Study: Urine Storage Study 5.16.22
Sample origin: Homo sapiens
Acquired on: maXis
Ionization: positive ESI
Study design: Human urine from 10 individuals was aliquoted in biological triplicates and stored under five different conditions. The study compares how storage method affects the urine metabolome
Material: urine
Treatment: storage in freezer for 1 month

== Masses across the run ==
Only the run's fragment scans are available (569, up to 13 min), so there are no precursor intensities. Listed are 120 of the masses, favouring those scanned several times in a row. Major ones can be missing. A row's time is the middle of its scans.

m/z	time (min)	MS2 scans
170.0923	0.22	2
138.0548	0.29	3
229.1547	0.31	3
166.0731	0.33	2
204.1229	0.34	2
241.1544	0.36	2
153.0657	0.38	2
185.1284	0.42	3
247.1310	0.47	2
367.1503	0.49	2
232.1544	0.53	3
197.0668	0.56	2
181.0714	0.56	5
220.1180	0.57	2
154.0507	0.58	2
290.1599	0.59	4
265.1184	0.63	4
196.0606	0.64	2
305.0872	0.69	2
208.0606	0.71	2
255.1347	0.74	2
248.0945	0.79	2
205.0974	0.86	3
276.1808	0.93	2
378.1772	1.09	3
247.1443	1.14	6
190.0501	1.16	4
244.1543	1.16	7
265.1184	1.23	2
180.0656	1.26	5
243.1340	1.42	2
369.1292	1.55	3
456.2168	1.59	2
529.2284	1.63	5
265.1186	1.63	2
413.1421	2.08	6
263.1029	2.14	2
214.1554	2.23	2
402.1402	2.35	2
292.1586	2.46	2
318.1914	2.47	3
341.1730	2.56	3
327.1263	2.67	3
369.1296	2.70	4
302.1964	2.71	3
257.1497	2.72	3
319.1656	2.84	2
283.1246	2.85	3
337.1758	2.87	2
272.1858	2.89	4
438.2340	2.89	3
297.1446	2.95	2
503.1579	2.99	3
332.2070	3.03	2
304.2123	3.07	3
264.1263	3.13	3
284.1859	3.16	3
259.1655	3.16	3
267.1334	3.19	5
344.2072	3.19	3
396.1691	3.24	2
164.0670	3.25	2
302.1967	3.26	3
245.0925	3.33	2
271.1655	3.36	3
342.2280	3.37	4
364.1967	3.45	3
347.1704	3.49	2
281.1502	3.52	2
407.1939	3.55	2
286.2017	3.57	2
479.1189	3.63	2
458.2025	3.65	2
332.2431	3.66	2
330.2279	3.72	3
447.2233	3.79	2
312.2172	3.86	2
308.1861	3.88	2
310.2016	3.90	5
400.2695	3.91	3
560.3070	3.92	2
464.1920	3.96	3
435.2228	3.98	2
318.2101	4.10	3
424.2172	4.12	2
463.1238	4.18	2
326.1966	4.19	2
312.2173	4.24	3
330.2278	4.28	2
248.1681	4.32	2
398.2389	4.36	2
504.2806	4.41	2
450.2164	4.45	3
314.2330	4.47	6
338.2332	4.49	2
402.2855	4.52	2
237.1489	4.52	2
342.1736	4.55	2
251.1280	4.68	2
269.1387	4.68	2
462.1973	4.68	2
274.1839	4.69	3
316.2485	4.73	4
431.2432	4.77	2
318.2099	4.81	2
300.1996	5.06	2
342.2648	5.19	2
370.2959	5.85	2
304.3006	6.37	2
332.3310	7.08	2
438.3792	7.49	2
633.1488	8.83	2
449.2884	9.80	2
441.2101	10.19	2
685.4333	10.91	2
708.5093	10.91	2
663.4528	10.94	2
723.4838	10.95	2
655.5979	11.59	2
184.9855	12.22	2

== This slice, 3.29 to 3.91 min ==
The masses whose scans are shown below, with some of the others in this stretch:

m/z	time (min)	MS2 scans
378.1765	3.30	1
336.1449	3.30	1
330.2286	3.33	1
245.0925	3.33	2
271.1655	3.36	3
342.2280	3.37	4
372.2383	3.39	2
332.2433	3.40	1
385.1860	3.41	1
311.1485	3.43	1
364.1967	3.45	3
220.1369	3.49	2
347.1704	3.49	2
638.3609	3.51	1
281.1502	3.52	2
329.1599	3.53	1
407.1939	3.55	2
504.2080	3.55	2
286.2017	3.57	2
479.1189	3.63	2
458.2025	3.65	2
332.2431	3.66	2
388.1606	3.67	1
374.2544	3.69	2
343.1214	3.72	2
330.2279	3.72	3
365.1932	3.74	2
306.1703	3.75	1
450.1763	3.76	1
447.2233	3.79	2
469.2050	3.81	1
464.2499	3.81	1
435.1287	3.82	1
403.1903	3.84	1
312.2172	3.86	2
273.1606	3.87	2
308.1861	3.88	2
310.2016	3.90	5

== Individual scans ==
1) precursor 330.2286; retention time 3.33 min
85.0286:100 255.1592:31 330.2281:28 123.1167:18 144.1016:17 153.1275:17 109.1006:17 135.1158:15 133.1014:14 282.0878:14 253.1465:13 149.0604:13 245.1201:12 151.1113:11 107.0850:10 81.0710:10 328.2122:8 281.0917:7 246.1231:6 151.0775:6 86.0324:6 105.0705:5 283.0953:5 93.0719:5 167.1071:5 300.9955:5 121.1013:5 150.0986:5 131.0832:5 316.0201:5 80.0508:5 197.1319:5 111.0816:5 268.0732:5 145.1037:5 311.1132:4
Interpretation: Fragments are those of a acylcarnitine. Mass fits CAR 10:1;O, C17H31NO5, as [M+H]+.
Assigned peaks:
  330.2281 = precursor
  255.1592 = C14H23O4+
  197.1319 = C15H17+
  167.1071 = C10H15O2+
  153.1275 = C10H17O+
  151.1113 = C10H15O+
  149.0604 = C9H9O2+
  144.1016 = C7H14NO2+
  133.1014 = C10H13+
  123.1167 = C9H15+
  121.1013 = C9H13+
  109.1006 = C8H13+
  107.0850 = C8H11+
  105.0705 = C8H9+
  85.0286 = C4H5O2+

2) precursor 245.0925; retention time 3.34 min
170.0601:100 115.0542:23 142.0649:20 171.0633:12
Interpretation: Likely formula C13H12N2O3 ([M+H]+, ion C13H13N2O3+). Class: Carboxylic acids and derivatives.
Assigned peaks:
  170.0601 = C11H8NO+
  142.0649 = C10H8N+
  115.0542 = C9H7+

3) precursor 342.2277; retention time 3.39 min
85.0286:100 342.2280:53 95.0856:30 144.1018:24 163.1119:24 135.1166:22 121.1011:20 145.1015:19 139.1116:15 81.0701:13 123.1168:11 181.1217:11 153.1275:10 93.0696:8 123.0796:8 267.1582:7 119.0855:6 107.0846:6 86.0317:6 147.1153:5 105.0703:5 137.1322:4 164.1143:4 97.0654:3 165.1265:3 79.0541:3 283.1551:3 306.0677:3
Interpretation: acylcarnitine; CAR 11:2;O; C18H31NO5; [M+H]+. The places of the oxygens and of any double bond are not determined.
Assigned peaks:
  342.2280 = precursor
  267.1582 = C15H23O4+
  181.1217 = C11H17O2+
  163.1119 = C11H15O+
  153.1275 = C10H17O+
  145.1015 = C11H13+
  144.1018 = C7H14NO2+
  139.1116 = C9H15O+
  135.1166 = C10H15+
  123.1168 = C9H15+
  123.0796 = C8H11O+
  121.1011 = C9H13+
  119.0855 = C9H11+
  107.0846 = C8H11+
  105.0703 = C8H9+
  95.0856 = C7H11+
  93.0696 = C7H9+
  85.0286 = C4H5O2+
  81.0701 = C6H9+

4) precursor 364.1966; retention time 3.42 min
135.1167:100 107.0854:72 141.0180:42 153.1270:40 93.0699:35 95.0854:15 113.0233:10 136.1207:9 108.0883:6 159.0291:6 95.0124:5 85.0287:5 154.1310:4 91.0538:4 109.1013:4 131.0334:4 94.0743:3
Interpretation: Likely formula C16H26O8 ([M+NH4]+, ion C16H30NO8+).
Assigned peaks:
  159.0291 = C6H7O5+
  153.1270 = C10H17O+
  141.0180 = C6H5O4+
  135.1167 = C10H15+
  113.0233 = C5H5O3+
  109.1013 = C8H13+
  107.0854 = C8H11+
  95.0854 = C7H11+
  95.0124 = C5H3O2+
  93.0699 = C7H9+
  91.0538 = C7H7+
  85.0287 = C4H5O2+

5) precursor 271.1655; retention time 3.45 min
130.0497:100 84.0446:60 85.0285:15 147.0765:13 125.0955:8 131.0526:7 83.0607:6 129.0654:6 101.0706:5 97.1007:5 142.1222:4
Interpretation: Likely formula C13H22N2O4 ([M+H]+, ion C13H23N2O4+). Class: Carboxylic acids and derivatives.
Assigned peaks:
  147.0765 = C5H11N2O3+
  130.0497 = C5H8NO3+
  129.0654 = C5H9N2O2+
  125.0955 = C8H13O+
  101.0706 = C4H9N2O+
  97.1007 = C7H13+
  85.0285 = C4H5O2+
  84.0446 = C4H6NO+
  83.0607 = C4H7N2+

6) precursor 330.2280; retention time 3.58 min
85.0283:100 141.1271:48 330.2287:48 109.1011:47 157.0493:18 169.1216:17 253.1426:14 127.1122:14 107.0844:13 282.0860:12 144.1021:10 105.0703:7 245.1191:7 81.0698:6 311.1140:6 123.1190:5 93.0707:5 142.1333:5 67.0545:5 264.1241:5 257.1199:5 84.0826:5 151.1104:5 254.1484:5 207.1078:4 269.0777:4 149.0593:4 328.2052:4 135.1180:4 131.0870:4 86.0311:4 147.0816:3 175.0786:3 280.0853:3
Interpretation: CAR 10:1;O, C17H31NO5, [M+H]+; acylcarnitine by its class-specific fragments.
Assigned peaks:
  330.2287 = precursor
  253.1426 = C14H21O4+
  169.1216 = C10H17O2+
  157.0493 = C7H9O4+
  149.0593 = C9H9O2+
  144.1021 = C7H14NO2+
  141.1271 = C9H17O+
  127.1122 = C8H15O+
  109.1011 = C8H13+
  105.0703 = C8H9+
  93.0707 = C7H9+
  85.0283 = C4H5O2+
  81.0698 = C6H9+
  67.0545 = C5H7+

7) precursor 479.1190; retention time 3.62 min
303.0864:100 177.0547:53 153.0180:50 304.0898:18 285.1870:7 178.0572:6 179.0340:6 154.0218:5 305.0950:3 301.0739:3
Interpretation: Ion formula C22H23O12+; adduct and structure open. Class: Flavonoids.
Assigned peaks:
  303.0864 = C16H15O6+
  179.0340 = C9H7O4+
  177.0547 = C10H9O3+
  153.0180 = C7H5O4+

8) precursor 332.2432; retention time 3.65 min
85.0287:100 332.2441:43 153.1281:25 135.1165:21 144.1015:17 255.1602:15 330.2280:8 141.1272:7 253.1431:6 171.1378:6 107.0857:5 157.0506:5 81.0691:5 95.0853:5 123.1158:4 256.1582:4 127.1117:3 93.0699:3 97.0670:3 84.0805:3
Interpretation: [M+H]+ of CAR 10:0;O, C17H33NO5 (rule-based lipid annotation). The places of the oxygens and of any double bond are not determined.
Assigned peaks:
  332.2441 = precursor
  171.1378 = C10H19O2+
  153.1281 = C10H17O+
  144.1015 = C7H14NO2+
  141.1272 = C9H17O+
  135.1165 = C10H15+
  107.0857 = C8H11+
  95.0853 = C7H11+
  85.0287 = C4H5O2+
  81.0691 = C6H9+

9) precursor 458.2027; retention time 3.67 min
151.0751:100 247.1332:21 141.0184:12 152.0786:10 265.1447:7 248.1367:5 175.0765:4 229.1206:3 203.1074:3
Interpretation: Likely formula C21H28O10 ([M+NH4]+, ion C21H32NO10+). Class: Organooxygen compounds.
Structure candidates for C21H28O10 [M+NH4]+, most likely first:
  gamma-CEHC glucuronide, Cc1c(OC2OC(C(=O)O)C(O)C(O)C2O)cc2c(c1C)OC(C)(CCC(=O)O)CC2 (0.45)
  something else (0.55)
Assigned peaks:
  247.1332 = C15H19O3+
  151.0751 = C9H11O2+
  141.0184 = C6H5O4+

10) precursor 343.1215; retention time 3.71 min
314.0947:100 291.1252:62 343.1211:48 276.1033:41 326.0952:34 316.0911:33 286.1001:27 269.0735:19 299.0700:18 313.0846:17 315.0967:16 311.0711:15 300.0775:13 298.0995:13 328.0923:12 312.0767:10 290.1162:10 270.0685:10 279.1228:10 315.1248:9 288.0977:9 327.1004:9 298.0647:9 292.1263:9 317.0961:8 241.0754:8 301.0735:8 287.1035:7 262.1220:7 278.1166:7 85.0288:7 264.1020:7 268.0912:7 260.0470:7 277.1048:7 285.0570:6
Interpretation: Likely formula C19H19ClN2O2 ([M+H]+, ion C19H20ClN2O2+). Class: Benzazepines.
Assigned peaks:
  343.1211 = precursor
  326.0952 = C19H17ClNO2+
  315.1248 = C18H20ClN2O+
  314.0947 = C18H17ClNO2+
  311.0711 = C18H14ClNO2+•
  301.0735 = C16H14ClN2O2+
  299.0700 = C17H14ClNO2+•
  298.0995 = C18H17ClNO+
  286.1001 = C17H17ClNO+
  278.1166 = C18H16NO2+
  276.1033 = C15H17ClN2O+•
  270.0685 = C16H13ClNO+
  269.0735 = C17H14ClO+
  264.1020 = C17H14NO2+
  262.1220 = C18H16NO+
  260.0470 = C14H11ClNO2+
  85.0288 = C4H5O2+

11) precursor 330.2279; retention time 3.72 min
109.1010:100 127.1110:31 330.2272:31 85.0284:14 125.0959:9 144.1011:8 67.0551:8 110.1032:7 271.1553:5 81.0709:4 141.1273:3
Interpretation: Ion formula C17H32NO5+; adduct and structure open.
Assigned peaks:
  330.2272 = precursor
  144.1011 = C7H14NO2+
  127.1110 = C8H15O+
  125.0959 = C8H13O+
  109.1010 = C8H13+
  85.0284 = C4H5O2+
  67.0551 = C5H7+

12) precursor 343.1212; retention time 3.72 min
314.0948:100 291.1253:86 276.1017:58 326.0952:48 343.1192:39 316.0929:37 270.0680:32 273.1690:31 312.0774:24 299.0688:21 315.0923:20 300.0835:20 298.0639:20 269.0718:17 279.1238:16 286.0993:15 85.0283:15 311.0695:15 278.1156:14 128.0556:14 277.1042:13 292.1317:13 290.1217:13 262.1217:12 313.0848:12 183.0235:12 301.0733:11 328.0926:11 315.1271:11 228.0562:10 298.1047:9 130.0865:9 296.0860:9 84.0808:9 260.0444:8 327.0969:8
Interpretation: Likely formula C19H19ClN2O2 ([M+H]+, ion C19H20ClN2O2+).

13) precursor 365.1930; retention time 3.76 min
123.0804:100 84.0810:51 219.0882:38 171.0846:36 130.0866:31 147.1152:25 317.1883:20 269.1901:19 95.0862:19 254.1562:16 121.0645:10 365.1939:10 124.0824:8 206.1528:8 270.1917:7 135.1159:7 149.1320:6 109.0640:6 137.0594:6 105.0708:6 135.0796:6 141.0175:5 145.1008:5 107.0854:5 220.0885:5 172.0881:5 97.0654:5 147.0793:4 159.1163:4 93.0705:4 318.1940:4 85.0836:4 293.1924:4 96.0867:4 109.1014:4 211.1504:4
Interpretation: Ion formula probably C16H33N2O3S2+.
Structure candidates for C16H32N2O3S2 [M+H]+, most likely first:
  CSCCC(CCCCC(=O)NCCCCC(N)C(=O)O)SC (in silico) (0.12)
  something else (0.88)
Assigned peaks:
  365.1939 = precursor
  317.1883 = C15H29N2O3S+
  219.0882 = C10H19OS2+
  171.0846 = C9H15OS+
  159.1163 = C12H15+
  149.1320 = C11H17+
  145.1008 = C11H13+
  137.0594 = C8H9O2+
  135.1159 = C10H15+
  135.0796 = C9H11O+
  130.0866 = C6H12NO2+
  123.0804 = C8H11O+
  121.0645 = C8H9O+
  109.0640 = C7H9O+
  107.0854 = C8H11+
  105.0708 = C8H9+
  97.0654 = C6H9O+
  95.0862 = C7H11+
  93.0705 = C7H9+
  84.0810 = C5H10N+

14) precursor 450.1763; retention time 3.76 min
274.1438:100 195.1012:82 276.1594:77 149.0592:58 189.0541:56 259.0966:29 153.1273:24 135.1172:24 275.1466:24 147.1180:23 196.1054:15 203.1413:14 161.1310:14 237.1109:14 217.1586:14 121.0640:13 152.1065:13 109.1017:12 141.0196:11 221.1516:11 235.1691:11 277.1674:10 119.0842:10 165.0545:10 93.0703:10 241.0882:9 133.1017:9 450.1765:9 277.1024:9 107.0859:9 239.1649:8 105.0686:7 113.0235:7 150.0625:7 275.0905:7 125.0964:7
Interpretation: Likely formula C22H27NO9 ([M+H]+, ion C22H28NO9+).
Structure candidates for C22H27NO9 [M+H]+, most likely first:
  O=C(O)C1OC(Oc2cc(C=CC=CC(=O)N3CCCCC3)ccc2O)C(O)C(O)C1O (0.22)
  O=C(O)C1OC(Oc2ccc(C=CC=CC(=O)N3CCCCC3)cc2O)C(O)C(O)C1O (in silico) (0.09)
  something else (0.69)
Assigned peaks:
  450.1765 = precursor
  277.1674 = C16H23NO3+•
  276.1594 = C16H22NO3+
  275.0905 = C15H15O5+
  274.1438 = C16H20NO3+
  259.0966 = C15H15O4+
  239.1649 = C14H23O3+
  235.1691 = C15H23O2+
  217.1586 = C15H21O+
  195.1012 = C11H15O3+
  189.0541 = C11H9O3+
  165.0545 = C9H9O3+
  153.1273 = C10H17O+
  152.1065 = C9H14NO+
  149.0592 = C9H9O2+
  135.1172 = C10H15+
  133.1017 = C10H13+
  125.0964 = C8H13O+
  121.0640 = C8H9O+
  113.0235 = C5H5O3+
  109.1017 = C8H13+
  107.0859 = C8H11+
  93.0703 = C7H9+

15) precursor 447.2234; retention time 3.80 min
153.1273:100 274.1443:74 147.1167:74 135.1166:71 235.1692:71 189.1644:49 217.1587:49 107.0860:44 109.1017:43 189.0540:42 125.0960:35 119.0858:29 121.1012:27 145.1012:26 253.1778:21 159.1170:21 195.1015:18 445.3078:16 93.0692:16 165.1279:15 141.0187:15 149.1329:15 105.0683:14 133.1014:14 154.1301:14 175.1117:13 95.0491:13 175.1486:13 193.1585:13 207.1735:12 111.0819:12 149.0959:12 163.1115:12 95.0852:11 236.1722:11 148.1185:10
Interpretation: Ion formula C21H35O10+; adduct and structure open.
Assigned peaks:
  235.1692 = C15H23O2+
  217.1587 = C15H21O+
  207.1735 = C14H23O+
  195.1015 = C11H15O3+
  193.1585 = C13H21O+
  189.1644 = C14H21+
  189.0540 = C11H9O3+
  175.1486 = C13H19+
  175.1117 = C12H15O+
  165.1279 = C11H17O+
  163.1115 = C11H15O+
  159.1170 = C12H15+
  153.1273 = C10H17O+
  149.1329 = C11H17+
  149.0959 = C10H13O+
  147.1167 = C11H15+
  145.1012 = C11H13+
  141.0187 = C6H5O4+
  135.1166 = C10H15+
  133.1014 = C10H13+
  125.0960 = C8H13O+
  121.1012 = C9H13+
  119.0858 = C9H11+
  109.1017 = C8H13+
  107.0860 = C8H11+
  95.0852 = C7H11+
  95.0491 = C6H7O+
  93.0692 = C7H9+

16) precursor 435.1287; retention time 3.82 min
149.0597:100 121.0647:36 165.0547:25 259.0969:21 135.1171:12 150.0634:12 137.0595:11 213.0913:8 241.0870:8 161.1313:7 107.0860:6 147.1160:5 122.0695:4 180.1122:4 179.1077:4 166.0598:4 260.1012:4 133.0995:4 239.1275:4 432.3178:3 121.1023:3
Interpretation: Likely formula C21H22O10 ([M+H]+, ion C21H23O10+).
Structure candidates for C21H22O10 [M+H]+, most likely first:
  CC(C(=O)c1ccc(OC2OC(C(=O)O)C(O)C(O)C2O)cc1O)c1ccc(O)cc1 (0.33)
  something else (0.67)
Assigned peaks:
  259.0969 = C15H15O4+
  213.0913 = C14H13O2+
  165.0547 = C9H9O3+
  149.0597 = C9H9O2+
  147.1160 = C11H15+
  137.0595 = C8H9O2+
  135.1171 = C10H15+
  121.0647 = C8H9O+
  107.0860 = C8H11+

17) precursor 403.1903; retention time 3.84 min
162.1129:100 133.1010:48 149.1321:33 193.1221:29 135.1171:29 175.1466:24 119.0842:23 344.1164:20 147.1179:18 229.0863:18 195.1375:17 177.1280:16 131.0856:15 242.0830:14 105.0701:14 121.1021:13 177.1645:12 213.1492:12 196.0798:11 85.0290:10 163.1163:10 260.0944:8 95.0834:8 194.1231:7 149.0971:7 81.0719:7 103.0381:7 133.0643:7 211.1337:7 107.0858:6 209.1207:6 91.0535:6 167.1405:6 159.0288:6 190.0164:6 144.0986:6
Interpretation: Neutral losses: C3H9N to 344.1164. Fragments with one fitting formula: 162.1129 C7H16NO3+, 159.0288 C6H7O5+, 149.1321 C11H17+, 135.1171 C10H15+, 133.1010 C10H13+, 131.0856 C10H11+, 107.0858 C8H11+, 105.0701 C8H9+, 85.0290 C4H5O2+. No confident formula. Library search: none.

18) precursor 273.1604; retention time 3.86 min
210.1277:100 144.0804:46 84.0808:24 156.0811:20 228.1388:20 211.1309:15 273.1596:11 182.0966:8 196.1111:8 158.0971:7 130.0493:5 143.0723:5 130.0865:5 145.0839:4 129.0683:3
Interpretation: Likely formula C16H20N2O2 ([M+H]+, ion C16H21N2O2+). Class: Carboxylic acids and derivatives. A better scan would help confirm this.
Assigned peaks:
  273.1596 = precursor
  228.1388 = C15H18NO+
  210.1277 = C15H16N+
  196.1111 = C14H14N+
  182.0966 = C13H12N+
  158.0971 = C11H12N+
  156.0811 = C11H10N+
  144.0804 = C10H10N+
  130.0865 = C6H12NO2+
  84.0808 = C5H10N+

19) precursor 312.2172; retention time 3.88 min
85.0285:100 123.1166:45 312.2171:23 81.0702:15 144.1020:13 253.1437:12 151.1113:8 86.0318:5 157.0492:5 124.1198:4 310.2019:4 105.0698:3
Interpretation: [M+H]+ of CAR 10:2, C17H29NO4 (rule-based lipid annotation).
Assigned peaks:
  312.2171 = precursor
  253.1437 = C14H21O4+
  157.0492 = C7H9O4+
  151.1113 = C10H15O+
  144.1020 = C7H14NO2+
  123.1166 = C9H15+
  85.0285 = C4H5O2+
  81.0702 = C6H9+

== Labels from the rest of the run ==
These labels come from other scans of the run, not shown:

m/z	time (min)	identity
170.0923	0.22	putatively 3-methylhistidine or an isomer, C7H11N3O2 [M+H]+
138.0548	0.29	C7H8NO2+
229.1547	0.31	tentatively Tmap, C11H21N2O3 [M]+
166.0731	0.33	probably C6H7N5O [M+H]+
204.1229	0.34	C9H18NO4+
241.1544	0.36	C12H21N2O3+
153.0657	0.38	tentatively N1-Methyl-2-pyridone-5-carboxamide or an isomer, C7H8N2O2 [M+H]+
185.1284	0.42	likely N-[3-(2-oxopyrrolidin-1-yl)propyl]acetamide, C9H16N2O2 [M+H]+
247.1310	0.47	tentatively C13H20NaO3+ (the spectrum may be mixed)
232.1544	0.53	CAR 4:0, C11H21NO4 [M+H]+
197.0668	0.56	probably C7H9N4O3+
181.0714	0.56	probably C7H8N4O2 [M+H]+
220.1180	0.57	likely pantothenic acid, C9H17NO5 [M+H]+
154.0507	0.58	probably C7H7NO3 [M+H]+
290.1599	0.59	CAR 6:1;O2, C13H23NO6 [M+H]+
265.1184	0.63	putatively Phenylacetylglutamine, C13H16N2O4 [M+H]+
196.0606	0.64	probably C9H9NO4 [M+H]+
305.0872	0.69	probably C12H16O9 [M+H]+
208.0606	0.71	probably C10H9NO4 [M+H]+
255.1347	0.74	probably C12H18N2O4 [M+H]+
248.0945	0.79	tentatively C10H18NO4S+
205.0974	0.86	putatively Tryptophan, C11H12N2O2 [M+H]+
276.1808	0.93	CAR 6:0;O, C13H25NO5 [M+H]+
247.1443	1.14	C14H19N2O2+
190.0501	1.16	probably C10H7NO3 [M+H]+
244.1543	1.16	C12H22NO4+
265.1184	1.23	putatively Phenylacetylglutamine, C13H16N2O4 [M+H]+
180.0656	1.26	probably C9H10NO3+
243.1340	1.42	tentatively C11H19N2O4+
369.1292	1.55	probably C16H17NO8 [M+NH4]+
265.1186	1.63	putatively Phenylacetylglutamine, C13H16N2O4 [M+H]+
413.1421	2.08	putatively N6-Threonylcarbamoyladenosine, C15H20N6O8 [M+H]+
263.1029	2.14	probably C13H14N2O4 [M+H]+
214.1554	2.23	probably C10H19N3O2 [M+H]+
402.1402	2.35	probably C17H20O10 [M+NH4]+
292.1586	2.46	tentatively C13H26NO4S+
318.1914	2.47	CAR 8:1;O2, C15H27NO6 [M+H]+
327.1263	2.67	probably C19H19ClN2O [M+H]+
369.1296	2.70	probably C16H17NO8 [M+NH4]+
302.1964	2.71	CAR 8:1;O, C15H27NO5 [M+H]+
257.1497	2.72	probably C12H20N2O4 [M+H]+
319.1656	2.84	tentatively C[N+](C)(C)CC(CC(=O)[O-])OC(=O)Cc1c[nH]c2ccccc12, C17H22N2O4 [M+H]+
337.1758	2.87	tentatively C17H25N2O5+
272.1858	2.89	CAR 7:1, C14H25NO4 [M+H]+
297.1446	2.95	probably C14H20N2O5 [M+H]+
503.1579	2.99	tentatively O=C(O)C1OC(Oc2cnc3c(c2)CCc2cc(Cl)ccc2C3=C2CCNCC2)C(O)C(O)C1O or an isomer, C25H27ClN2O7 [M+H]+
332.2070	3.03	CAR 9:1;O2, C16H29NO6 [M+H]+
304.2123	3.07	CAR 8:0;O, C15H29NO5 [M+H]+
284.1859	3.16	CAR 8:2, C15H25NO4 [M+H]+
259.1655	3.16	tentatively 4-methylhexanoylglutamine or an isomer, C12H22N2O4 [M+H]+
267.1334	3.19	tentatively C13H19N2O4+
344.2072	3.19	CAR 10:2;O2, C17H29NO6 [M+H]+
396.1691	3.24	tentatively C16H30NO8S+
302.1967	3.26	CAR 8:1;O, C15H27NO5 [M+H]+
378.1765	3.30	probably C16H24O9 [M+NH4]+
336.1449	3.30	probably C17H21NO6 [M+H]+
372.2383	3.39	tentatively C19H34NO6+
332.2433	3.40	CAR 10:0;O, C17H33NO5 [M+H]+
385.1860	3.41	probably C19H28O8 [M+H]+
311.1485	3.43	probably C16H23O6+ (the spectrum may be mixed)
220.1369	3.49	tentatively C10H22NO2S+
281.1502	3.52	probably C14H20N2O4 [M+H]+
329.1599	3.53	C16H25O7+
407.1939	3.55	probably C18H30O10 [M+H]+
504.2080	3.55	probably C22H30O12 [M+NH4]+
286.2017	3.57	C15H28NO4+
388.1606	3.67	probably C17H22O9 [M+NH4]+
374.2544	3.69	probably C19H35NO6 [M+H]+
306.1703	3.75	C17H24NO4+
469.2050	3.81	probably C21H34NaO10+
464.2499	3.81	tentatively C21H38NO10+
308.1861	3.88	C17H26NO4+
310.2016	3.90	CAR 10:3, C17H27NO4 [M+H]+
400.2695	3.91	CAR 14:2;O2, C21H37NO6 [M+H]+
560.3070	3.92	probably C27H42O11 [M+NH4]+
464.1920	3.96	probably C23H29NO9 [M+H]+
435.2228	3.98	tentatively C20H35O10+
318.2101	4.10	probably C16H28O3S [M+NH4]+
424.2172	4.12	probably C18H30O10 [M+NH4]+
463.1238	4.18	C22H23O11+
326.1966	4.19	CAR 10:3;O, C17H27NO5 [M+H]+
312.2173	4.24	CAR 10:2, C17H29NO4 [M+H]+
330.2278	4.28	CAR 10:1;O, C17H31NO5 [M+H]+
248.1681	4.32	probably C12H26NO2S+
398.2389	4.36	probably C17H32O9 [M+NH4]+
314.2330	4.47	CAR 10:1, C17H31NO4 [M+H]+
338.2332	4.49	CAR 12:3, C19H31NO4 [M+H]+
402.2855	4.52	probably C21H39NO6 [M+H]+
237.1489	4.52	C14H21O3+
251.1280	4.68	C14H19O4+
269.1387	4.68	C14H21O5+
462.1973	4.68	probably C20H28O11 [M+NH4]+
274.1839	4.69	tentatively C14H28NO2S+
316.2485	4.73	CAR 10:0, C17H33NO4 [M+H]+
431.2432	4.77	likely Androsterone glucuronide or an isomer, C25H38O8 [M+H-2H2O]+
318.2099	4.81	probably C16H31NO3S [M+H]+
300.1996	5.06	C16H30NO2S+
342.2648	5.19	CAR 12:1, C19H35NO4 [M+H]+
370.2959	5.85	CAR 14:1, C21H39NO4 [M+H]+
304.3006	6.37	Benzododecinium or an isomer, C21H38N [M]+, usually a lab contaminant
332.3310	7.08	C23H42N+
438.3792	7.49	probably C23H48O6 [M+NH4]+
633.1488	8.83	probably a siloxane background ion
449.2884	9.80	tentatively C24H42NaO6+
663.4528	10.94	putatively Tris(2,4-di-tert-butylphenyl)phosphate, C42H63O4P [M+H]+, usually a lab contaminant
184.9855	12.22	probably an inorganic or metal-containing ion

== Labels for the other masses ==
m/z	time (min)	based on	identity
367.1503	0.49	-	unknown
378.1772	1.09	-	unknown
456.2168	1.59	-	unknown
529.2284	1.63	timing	probably [2M+H]+ of the molecule that gives 265.1186 (putatively Phenylacetylglutamine)
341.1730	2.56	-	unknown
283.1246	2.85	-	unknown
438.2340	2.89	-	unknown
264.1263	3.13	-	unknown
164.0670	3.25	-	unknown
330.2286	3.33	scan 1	CAR 10:1;O, C17H31NO5 [M+H]+
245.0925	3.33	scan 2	probably C13H12N2O3 [M+H]+
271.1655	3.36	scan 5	probably C13H22N2O4 [M+H]+
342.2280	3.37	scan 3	CAR 11:2;O, C18H31NO5 [M+H]+
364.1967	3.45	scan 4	probably C16H26O8 [M+NH4]+
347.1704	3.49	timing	probably [M+H]+ of the molecule that gives 364.1967 (C16H26O8)
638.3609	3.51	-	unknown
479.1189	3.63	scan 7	C22H23O12+
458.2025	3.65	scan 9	probably C21H28O10 [M+NH4]+
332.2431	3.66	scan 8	CAR 10:0;O, C17H33NO5 [M+H]+
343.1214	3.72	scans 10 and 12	probably C19H19ClN2O2 [M+H]+
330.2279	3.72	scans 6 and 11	CAR 10:1;O, C17H31NO5 [M+H]+
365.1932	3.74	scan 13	tentatively C16H33N2O3S2+
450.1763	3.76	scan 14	probably C22H27NO9 [M+H]+
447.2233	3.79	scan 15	C21H35O10+
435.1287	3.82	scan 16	probably C21H22O10 [M+H]+
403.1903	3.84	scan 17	unknown
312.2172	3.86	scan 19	CAR 10:2, C17H29NO4 [M+H]+
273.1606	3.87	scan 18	probably C16H20N2O2 [M+H]+
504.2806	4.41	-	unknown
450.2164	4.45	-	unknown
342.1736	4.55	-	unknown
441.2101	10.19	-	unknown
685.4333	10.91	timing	probably [M+Na]+ of the molecule that gives 663.4528 (putatively Tris(2,4-di-tert-butylphenyl)phosphate), usually a lab contaminant
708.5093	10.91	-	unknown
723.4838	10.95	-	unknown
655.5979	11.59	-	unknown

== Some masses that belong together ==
- At 1.63 min, 2 masses probably come from one molecule, putatively Phenylacetylglutamine (C13H16N2O4): 265.1186 [M+H]+ and 529.2284 [2M+H]+.
- At 3.45 min, 2 masses probably come from one molecule, C16H26O8: 364.1967 [M+NH4]+ and 347.1704 [M+H]+.
- At 10.94 min, 2 masses probably come from one molecule, putatively Tris(2,4-di-tert-butylphenyl)phosphate (C42H63O4P), usually a lab contaminant: 663.4528 [M+H]+ and 685.4333 [M+Na]+.